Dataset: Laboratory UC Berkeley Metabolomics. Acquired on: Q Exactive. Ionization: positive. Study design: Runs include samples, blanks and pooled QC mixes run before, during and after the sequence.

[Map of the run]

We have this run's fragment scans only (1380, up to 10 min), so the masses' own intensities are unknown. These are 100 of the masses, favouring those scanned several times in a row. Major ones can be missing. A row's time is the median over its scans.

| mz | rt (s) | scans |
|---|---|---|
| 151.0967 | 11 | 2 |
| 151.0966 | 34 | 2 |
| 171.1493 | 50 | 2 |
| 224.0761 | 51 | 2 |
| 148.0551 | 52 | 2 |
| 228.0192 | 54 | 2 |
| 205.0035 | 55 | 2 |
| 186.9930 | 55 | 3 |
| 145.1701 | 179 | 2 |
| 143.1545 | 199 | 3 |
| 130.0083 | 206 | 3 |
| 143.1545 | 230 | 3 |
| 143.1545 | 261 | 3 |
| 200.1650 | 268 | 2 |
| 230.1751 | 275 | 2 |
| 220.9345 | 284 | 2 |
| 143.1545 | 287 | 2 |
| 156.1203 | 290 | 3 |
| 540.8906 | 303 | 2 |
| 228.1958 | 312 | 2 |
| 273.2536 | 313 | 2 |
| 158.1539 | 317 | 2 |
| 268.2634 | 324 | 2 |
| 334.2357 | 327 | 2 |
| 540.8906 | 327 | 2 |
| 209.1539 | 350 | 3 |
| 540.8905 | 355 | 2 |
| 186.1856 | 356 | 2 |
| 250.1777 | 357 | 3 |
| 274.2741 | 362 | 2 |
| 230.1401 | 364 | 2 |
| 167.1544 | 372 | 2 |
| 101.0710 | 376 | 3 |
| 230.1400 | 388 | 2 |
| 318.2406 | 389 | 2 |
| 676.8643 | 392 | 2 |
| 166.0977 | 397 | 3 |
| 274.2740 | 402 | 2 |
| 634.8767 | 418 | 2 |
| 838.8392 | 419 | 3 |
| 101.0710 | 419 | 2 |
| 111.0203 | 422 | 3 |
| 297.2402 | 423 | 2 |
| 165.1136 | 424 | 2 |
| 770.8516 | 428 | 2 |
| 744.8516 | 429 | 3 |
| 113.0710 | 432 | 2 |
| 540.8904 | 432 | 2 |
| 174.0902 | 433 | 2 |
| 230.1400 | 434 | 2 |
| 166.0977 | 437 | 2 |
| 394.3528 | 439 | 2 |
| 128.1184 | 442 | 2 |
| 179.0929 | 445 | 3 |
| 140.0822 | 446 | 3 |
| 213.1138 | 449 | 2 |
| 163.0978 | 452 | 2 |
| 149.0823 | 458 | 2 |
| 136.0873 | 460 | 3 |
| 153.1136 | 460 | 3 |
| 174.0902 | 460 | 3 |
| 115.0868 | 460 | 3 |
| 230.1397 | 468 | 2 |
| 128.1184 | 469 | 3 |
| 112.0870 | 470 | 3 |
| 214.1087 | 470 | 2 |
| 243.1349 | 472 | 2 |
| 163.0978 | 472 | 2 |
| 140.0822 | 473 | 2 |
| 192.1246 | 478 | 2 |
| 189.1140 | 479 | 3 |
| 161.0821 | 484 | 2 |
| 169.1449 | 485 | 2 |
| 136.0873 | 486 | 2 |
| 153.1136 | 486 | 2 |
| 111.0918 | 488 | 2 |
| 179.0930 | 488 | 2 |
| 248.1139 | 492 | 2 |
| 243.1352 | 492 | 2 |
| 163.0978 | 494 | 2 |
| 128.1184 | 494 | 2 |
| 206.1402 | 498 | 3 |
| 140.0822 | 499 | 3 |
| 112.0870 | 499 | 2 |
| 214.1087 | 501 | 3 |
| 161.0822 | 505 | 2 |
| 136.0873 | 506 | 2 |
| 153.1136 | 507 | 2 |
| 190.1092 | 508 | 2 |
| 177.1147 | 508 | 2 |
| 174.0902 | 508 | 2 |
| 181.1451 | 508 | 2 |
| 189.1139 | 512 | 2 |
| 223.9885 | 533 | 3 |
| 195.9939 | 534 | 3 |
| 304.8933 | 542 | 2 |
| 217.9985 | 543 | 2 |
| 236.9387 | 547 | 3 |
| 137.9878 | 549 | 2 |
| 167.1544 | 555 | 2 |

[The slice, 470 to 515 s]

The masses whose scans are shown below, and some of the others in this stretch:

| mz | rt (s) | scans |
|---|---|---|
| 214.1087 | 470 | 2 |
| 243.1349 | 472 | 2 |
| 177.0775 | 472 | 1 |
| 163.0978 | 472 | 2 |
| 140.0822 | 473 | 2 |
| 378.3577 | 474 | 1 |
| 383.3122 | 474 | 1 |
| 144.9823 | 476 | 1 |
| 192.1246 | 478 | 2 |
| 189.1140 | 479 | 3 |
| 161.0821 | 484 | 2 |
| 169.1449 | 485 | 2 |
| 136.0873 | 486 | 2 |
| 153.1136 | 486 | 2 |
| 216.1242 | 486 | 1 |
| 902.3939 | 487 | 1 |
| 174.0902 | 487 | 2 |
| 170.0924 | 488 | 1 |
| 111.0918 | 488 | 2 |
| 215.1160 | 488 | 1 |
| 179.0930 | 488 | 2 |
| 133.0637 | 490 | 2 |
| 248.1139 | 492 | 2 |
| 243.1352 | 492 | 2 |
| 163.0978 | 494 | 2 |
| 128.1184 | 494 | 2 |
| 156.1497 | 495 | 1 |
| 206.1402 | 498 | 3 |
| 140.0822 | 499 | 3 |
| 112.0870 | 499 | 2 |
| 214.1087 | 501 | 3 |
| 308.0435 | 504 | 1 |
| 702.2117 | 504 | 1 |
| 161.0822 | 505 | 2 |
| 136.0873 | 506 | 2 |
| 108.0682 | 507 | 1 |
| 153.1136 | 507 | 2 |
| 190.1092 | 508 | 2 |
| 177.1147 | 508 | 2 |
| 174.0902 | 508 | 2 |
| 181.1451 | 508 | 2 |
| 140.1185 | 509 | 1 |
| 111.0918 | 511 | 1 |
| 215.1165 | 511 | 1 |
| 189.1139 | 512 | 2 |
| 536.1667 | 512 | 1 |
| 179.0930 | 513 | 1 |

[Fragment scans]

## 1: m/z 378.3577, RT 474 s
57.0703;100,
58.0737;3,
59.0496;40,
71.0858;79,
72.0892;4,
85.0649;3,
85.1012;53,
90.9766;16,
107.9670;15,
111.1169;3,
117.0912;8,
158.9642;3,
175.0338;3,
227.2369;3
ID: [M+NH4]+ of C21H44O4; a weak lead is 1-[1-(1-dodecoxypropan-2-yloxy)propan-2-yloxy]propan-2-ol, CCCCCCCCCCCCOCC(C)OCC(C)OCC(C)O or something close to it. Estimated probability 0.68.
Peak formulas, by exact mass: 117.0912 C6H13O2+; 85.1012 C6H13+; 71.0858 C5H11+; 59.0496 C3H7O+; 57.0703 C4H9+

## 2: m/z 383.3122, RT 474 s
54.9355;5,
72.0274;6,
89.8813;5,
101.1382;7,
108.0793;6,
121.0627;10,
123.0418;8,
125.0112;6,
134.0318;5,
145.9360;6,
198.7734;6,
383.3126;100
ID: Elutes with scan 1, and the two masses fit one molecule, C21H44O4, as [M+NH4]+ there and [M+Na]+ here. That would make the ion C21H44NaO4+.

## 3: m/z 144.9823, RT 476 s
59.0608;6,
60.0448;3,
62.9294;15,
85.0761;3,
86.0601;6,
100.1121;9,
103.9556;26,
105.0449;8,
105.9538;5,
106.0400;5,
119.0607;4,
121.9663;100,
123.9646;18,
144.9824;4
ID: Likely inorganic or metal-containing ion. Estimated probability 0.80.

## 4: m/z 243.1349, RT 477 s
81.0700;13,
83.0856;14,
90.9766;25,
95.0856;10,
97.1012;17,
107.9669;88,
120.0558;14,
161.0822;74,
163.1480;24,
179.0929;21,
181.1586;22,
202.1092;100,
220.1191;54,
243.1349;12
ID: The ion is C12H15N6+. This ion alone may not settle the call.

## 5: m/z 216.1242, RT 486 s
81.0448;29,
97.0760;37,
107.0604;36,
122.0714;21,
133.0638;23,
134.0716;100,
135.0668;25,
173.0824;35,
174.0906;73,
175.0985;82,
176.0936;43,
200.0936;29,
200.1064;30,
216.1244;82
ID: The ion is C11H14N5+. This scan alone may not settle the call. Estimated probability 0.94.
Peak formulas, by exact mass: 216.1244 precursor; 200.1064 C11H12N4+•; 200.0936 C10H10N5+ loss of CH4; 176.0936 C8H10N5+ loss of C3H4; 175.0985 C9H11N4+ loss of C2H3N; 174.0906 C9H10N4+•; 173.0824 C9H9N4+ loss of C2H5N; 135.0668 C6H7N4+ loss of C5H7N; 134.0716 C7H8N3+ loss of C4H6N2; 133.0638 C7H7N3+•; 122.0714 C6H8N3+ loss of C5H6N2; 107.0604 C6H7N2+; 97.0760 C5H9N2+; 81.0448 C4H5N2+

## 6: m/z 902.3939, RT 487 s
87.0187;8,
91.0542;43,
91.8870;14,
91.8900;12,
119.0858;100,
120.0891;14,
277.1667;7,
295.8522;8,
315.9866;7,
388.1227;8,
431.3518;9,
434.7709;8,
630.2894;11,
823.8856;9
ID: Small ions: 119.0858 C9H11+, 91.0542 C7H7+. Commonly read as 91.0542 (benzyl or tropylium), though other structures fit. No formula scored well. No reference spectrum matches.

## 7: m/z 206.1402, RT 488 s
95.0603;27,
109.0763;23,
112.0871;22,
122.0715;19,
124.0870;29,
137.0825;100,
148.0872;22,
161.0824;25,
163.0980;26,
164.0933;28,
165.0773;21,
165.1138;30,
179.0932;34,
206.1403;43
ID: Best ion formula, uncertain: C10H16N5+. Estimated probability 0.68.
Peak formulas, by exact mass: 206.1403 precursor; 165.1138 C8H13N4+ loss of C2H3N; 164.0933 C7H10N5+ loss of C3H6; 163.0980 C8H11N4+ loss of C2H5N; 161.0824 C8H9N4+ loss of C2H7N; 148.0872 C8H10N3+ loss of C2H6N2; 137.0825 C6H9N4+ loss of C4H7N; 124.0870 C6H10N3+ loss of C4H6N2; 122.0715 C6H8N3+ loss of C4H8N2; 112.0871 C5H10N3+ loss of C5H6N2; 109.0763 C6H9N2+ loss of C4H7N3; 95.0603 C5H7N2+

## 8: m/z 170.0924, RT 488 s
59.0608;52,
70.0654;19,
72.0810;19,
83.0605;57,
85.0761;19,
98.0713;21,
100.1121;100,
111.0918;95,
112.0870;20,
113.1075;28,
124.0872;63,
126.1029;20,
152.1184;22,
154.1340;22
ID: Likely formula C7H11N3O2 ([M+H]+, ion C7H12N3O2+). Estimated probability 0.80.
Peak formulas, by exact mass: 126.1029 C6H12N3+ loss of CO2; 124.0872 C6H10N3+ loss of CH2O2; 112.0870 C5H10N3+ loss of C2H2O2; 111.0918 C6H11N2+ loss of CHNO2; 98.0713 C4H8N3+ loss of C3H4O2; 85.0761 C4H9N2+ loss of C3H3NO2; 83.0605 C4H7N2+ loss of C3H5NO2; 72.0810 C4H10N+ loss of C3H2N2O2; 70.0654 C4H8N+; 59.0608 C2H7N2+
Structure candidates, most likely first: 1-Methyl-L-histidine, Cn1cnc(CC(N)C(=O)O)c1 as [M+H]+: 6%; 3-methylhistidine, C[n+]1c[nH]cc1CC(N)C(=O)O as [M+H]+: 6%; 2-(1H-imidazol-5-ylmethylamino)propanoic acid, CC(NCc1cnc[nH]1)C(=O)O as [M+H]+: 4%; other: 84%

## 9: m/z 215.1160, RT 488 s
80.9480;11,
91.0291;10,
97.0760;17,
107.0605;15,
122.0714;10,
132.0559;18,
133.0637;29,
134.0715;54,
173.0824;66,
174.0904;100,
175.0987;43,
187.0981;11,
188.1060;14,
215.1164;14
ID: Precursor loses HCN to 188.1060. Small ions: 173.0824 C9H9N4+, 107.0605 C6H7N2+, 97.0760 C5H9N2+, 91.0291 C5H3N2+. No formula scored well. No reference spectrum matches.

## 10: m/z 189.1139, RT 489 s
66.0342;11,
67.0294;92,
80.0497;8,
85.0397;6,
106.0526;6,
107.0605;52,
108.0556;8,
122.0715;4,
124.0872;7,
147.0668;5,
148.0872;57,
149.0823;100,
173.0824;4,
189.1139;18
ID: Best ion formula, uncertain: C10H13N4+. This scan alone may not settle the call. Estimated probability 0.85.
Peak formulas, by exact mass: 189.1139 precursor; 149.0823 C7H9N4+ loss of C3H4; 148.0872 C8H10N3+ loss of C2H3N; 147.0668 C7H7N4+ loss of C3H6; 124.0872 C6H10N3+ loss of C4H3N; 122.0715 C6H8N3+ loss of C4H5N; 108.0556 C5H6N3+ loss of C5H7N; 107.0605 C6H7N2+ loss of C4H6N2; 80.0497 C5H6N+; 67.0294 C3H3N2+; 66.0342 C4H4N+

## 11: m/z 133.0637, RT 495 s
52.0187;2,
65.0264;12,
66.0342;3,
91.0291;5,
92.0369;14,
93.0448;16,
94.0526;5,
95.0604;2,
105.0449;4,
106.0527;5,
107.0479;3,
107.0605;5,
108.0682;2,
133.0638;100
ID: Precursor loses HCN to 106.0527. Small ions: 105.0449 C6H5N2+, 93.0448 C5H5N2+, 91.0291 C5H3N2+, 66.0342 C4H4N+. No formula scored well. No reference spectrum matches.

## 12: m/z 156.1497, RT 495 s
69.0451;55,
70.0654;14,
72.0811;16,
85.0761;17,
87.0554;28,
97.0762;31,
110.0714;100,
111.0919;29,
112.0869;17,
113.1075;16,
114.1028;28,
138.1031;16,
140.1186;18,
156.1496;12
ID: Likely formula C8H17N3 ([M+H]+, ion C8H18N3+). Estimated probability 0.84.
Peak formulas, by exact mass: 156.1496 precursor; 140.1186 C7H14N3+ loss of CH4; 114.1028 C5H12N3+ loss of C3H6; 113.1075 C6H13N2+ loss of C2H5N; 112.0869 C5H10N3+ loss of C3H8; 111.0919 C6H11N2+ loss of C2H7N; 97.0762 C5H9N2+ loss of C3H9N; 85.0761 C4H9N2+ loss of C4H9N; 72.0811 C4H10N+ loss of C4H8N2; 70.0654 C4H8N+ loss of C4H10N2; 69.0451 C3H5N2+ loss of C5H13N

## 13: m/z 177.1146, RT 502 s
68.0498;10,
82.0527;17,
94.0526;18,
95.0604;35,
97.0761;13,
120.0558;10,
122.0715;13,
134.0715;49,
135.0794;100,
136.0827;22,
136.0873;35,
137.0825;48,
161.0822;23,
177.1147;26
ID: Best ion formula, uncertain: C9H13N4+. This scan alone may not settle the call. Estimated probability 0.87.
Peak formulas, by exact mass: 177.1147 precursor; 161.0822 C8H9N4+ loss of CH4; 137.0825 C6H9N4+ loss of C3H4; 136.0873 C7H10N3+ loss of C2H3N; 135.0794 C7H9N3+•; 134.0715 C7H8N3+ loss of C2H5N; 122.0715 C6H8N3+ loss of C3H5N; 120.0558 C6H6N3+ loss of C3H7N; 97.0761 C5H9N2+ loss of C4H4N2; 95.0604 C5H7N2+ loss of C4H6N2; 94.0526 C5H6N2+•; 68.0498 C4H6N+

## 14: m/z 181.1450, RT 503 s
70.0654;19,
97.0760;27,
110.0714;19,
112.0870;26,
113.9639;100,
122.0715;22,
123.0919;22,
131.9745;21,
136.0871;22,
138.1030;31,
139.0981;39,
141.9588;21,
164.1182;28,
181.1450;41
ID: The ion is C9H17N4+. This ion alone may not settle the call. Estimated probability 0.93.
Peak formulas, by exact mass: 181.1450 precursor; 164.1182 C9H14N3+ loss of NH3; 139.0981 C6H11N4+ loss of C3H6; 138.1030 C7H12N3+ loss of C2H5N; 136.0871 C7H10N3+ loss of C2H7N; 123.0919 C7H11N2+ loss of C2H6N2; 122.0715 C6H8N3+ loss of C3H9N; 112.0870 C5H10N3+ loss of C4H7N; 110.0714 C5H8N3+ loss of C4H9N; 97.0760 C5H9N2+ loss of C4H8N2; 70.0654 C4H8N+

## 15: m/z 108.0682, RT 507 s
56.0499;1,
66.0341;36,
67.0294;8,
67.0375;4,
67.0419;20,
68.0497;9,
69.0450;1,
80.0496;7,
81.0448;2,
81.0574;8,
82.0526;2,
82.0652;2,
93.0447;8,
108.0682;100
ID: Precursor loses HCN to 81.0574. Small ions: 93.0447 C5H5N2+, 80.0496 C5H6N+, 68.0497 C4H6N+, 67.0294 C3H3N2+, 66.0341 C4H4N+. No formula scored well. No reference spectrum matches.

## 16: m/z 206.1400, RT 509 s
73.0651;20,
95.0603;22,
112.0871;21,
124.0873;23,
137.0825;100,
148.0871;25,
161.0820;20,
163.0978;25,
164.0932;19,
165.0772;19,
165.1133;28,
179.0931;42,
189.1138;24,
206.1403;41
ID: Best ion formula, uncertain: C10H16N5+. Estimated probability 0.68.
Peak formulas, by exact mass: 206.1403 precursor; 189.1138 C10H13N4+ loss of NH3; 165.1133 C8H13N4+ loss of C2H3N; 164.0932 C7H10N5+ loss of C3H6; 163.0978 C8H11N4+ loss of C2H5N; 161.0820 C8H9N4+ loss of C2H7N; 148.0871 C8H10N3+ loss of C2H6N2; 137.0825 C6H9N4+ loss of C4H7N; 124.0873 C6H10N3+ loss of C4H6N2; 112.0871 C5H10N3+ loss of C5H6N2; 95.0603 C5H7N2+

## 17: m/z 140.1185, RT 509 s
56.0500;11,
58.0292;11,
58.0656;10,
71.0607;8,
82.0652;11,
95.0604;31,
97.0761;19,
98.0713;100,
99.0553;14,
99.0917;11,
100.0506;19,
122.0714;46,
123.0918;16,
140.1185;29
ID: Likely formula C7H13N3 ([M+H]+, ion C7H14N3+). Estimated probability 0.87.
Peak formulas, by exact mass: 140.1185 precursor; 123.0918 C7H11N2+ loss of NH3; 99.0917 C5H11N2+ loss of C2H3N; 98.0713 C4H8N3+ loss of C3H6; 97.0761 C5H9N2+ loss of C2H5N; 95.0604 C5H7N2+ loss of C2H7N; 82.0652 C5H8N+ loss of C2H6N2; 71.0607 C3H7N2+ loss of C4H7N; 58.0656 C3H8N+ loss of C4H6N2; 56.0500 C3H6N+ loss of C4H8N2

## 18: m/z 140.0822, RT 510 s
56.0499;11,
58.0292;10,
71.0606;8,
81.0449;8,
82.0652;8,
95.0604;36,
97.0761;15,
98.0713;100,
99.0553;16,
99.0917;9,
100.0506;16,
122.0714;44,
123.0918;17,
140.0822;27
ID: Likely formula C6H9N3O ([M+H]+, ion C6H10N3O+). Estimated probability 0.84.
Peak formulas, by exact mass: 140.0822 precursor; 122.0714 C6H8N3+ loss of H2O; 100.0506 C3H6N3O+ loss of C3H4; 99.0553 C4H7N2O+ loss of C2H3N; 98.0713 C4H8N3+ loss of C2H2O; 97.0761 C5H9N2+ loss of HNCO; 95.0604 C5H7N2+ loss of CH3NO; 82.0652 C5H8N+ loss of CH2N2O; 81.0449 C4H5N2+ loss of C2H5NO; 71.0606 C3H7N2+ loss of C3H3NO; 58.0292 C2H4NO+ loss of C4H6N2; 56.0499 C3H6N+ loss of C3H4N2O

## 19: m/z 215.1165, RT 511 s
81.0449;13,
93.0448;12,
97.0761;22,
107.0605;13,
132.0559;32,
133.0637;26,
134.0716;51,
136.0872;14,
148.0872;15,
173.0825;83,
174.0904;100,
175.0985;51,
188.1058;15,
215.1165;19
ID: Precursor loses HCN to 188.1058. Small ions: 148.0872 C8H10N3+, 107.0605 C6H7N2+, 97.0761 C5H9N2+, 93.0448 C5H5N2+, 81.0449 C4H5N2+. No formula scored well. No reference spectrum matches.

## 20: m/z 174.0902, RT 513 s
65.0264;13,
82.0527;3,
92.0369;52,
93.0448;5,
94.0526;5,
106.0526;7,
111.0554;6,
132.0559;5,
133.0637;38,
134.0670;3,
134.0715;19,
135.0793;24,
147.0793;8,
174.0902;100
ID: Precursor loses HCN to 147.0793. Small ions: 134.0715 C7H8N3+, 132.0559 C7H6N3+. No formula scored well. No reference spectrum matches.

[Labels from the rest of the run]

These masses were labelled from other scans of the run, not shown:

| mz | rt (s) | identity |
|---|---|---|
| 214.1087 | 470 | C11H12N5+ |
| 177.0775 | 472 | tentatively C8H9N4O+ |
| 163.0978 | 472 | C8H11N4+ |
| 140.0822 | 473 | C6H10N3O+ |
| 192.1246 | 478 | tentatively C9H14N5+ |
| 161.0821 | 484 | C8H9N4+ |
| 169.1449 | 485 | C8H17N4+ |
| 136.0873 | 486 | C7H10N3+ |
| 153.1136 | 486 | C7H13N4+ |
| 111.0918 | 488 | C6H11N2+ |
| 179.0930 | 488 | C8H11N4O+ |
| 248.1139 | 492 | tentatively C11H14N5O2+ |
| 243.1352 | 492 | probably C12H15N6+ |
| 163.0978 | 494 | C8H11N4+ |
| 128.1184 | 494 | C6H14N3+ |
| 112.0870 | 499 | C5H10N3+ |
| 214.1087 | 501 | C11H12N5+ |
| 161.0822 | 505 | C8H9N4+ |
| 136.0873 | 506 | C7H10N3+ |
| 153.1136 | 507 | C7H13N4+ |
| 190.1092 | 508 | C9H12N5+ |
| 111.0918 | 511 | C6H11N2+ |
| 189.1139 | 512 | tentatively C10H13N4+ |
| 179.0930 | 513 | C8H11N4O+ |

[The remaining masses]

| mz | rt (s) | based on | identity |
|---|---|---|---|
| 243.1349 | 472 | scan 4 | probably C12H15N6+ |
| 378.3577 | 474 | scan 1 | tentatively 1-[1-(1-dodecoxypropan-2-yloxy)propan-2-yloxy]propan-2-ol or an isomer, C21H44O4 [M+NH4]+, usually a lab contaminant |
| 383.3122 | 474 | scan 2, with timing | probably [M+Na]+ of the molecule that gives 378.3577 (C21H44O4), usually a lab contaminant |
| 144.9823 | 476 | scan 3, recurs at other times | probably an inorganic or metal-containing ion (perhaps background, or a peak's tail) |
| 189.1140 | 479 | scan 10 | tentatively C10H13N4+ |
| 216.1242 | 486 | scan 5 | probably C11H14N5+ |
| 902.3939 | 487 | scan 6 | unassigned |
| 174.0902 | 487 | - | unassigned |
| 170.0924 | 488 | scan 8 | probably C7H11N3O2 [M+H]+ |
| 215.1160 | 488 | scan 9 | unassigned |
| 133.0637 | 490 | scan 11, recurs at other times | unassigned (perhaps background, or a peak's tail) |
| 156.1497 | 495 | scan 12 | probably C8H17N3 [M+H]+ |
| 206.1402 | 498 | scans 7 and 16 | tentatively C10H16N5+ |
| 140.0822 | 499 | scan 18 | probably C6H9N3O [M+H]+ |
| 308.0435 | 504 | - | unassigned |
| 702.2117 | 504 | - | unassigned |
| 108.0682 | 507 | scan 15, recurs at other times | unassigned (perhaps background, or a peak's tail) |
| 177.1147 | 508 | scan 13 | tentatively C9H13N4+ |
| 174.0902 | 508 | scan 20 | unassigned |
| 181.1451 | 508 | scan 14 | probably C9H17N4+ |
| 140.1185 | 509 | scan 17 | probably C7H13N3 [M+H]+ |
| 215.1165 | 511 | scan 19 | unassigned |
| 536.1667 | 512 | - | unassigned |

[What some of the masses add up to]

- At 474 s, 2 masses probably come from one molecule, tentatively 1-[1-(1-dodecoxypropan-2-yloxy)propan-2-yloxy]propan-2-ol or an isomer (C21H44O4), usually a lab contaminant: 378.3577 [M+NH4]+ and 383.3122 [M+Na]+.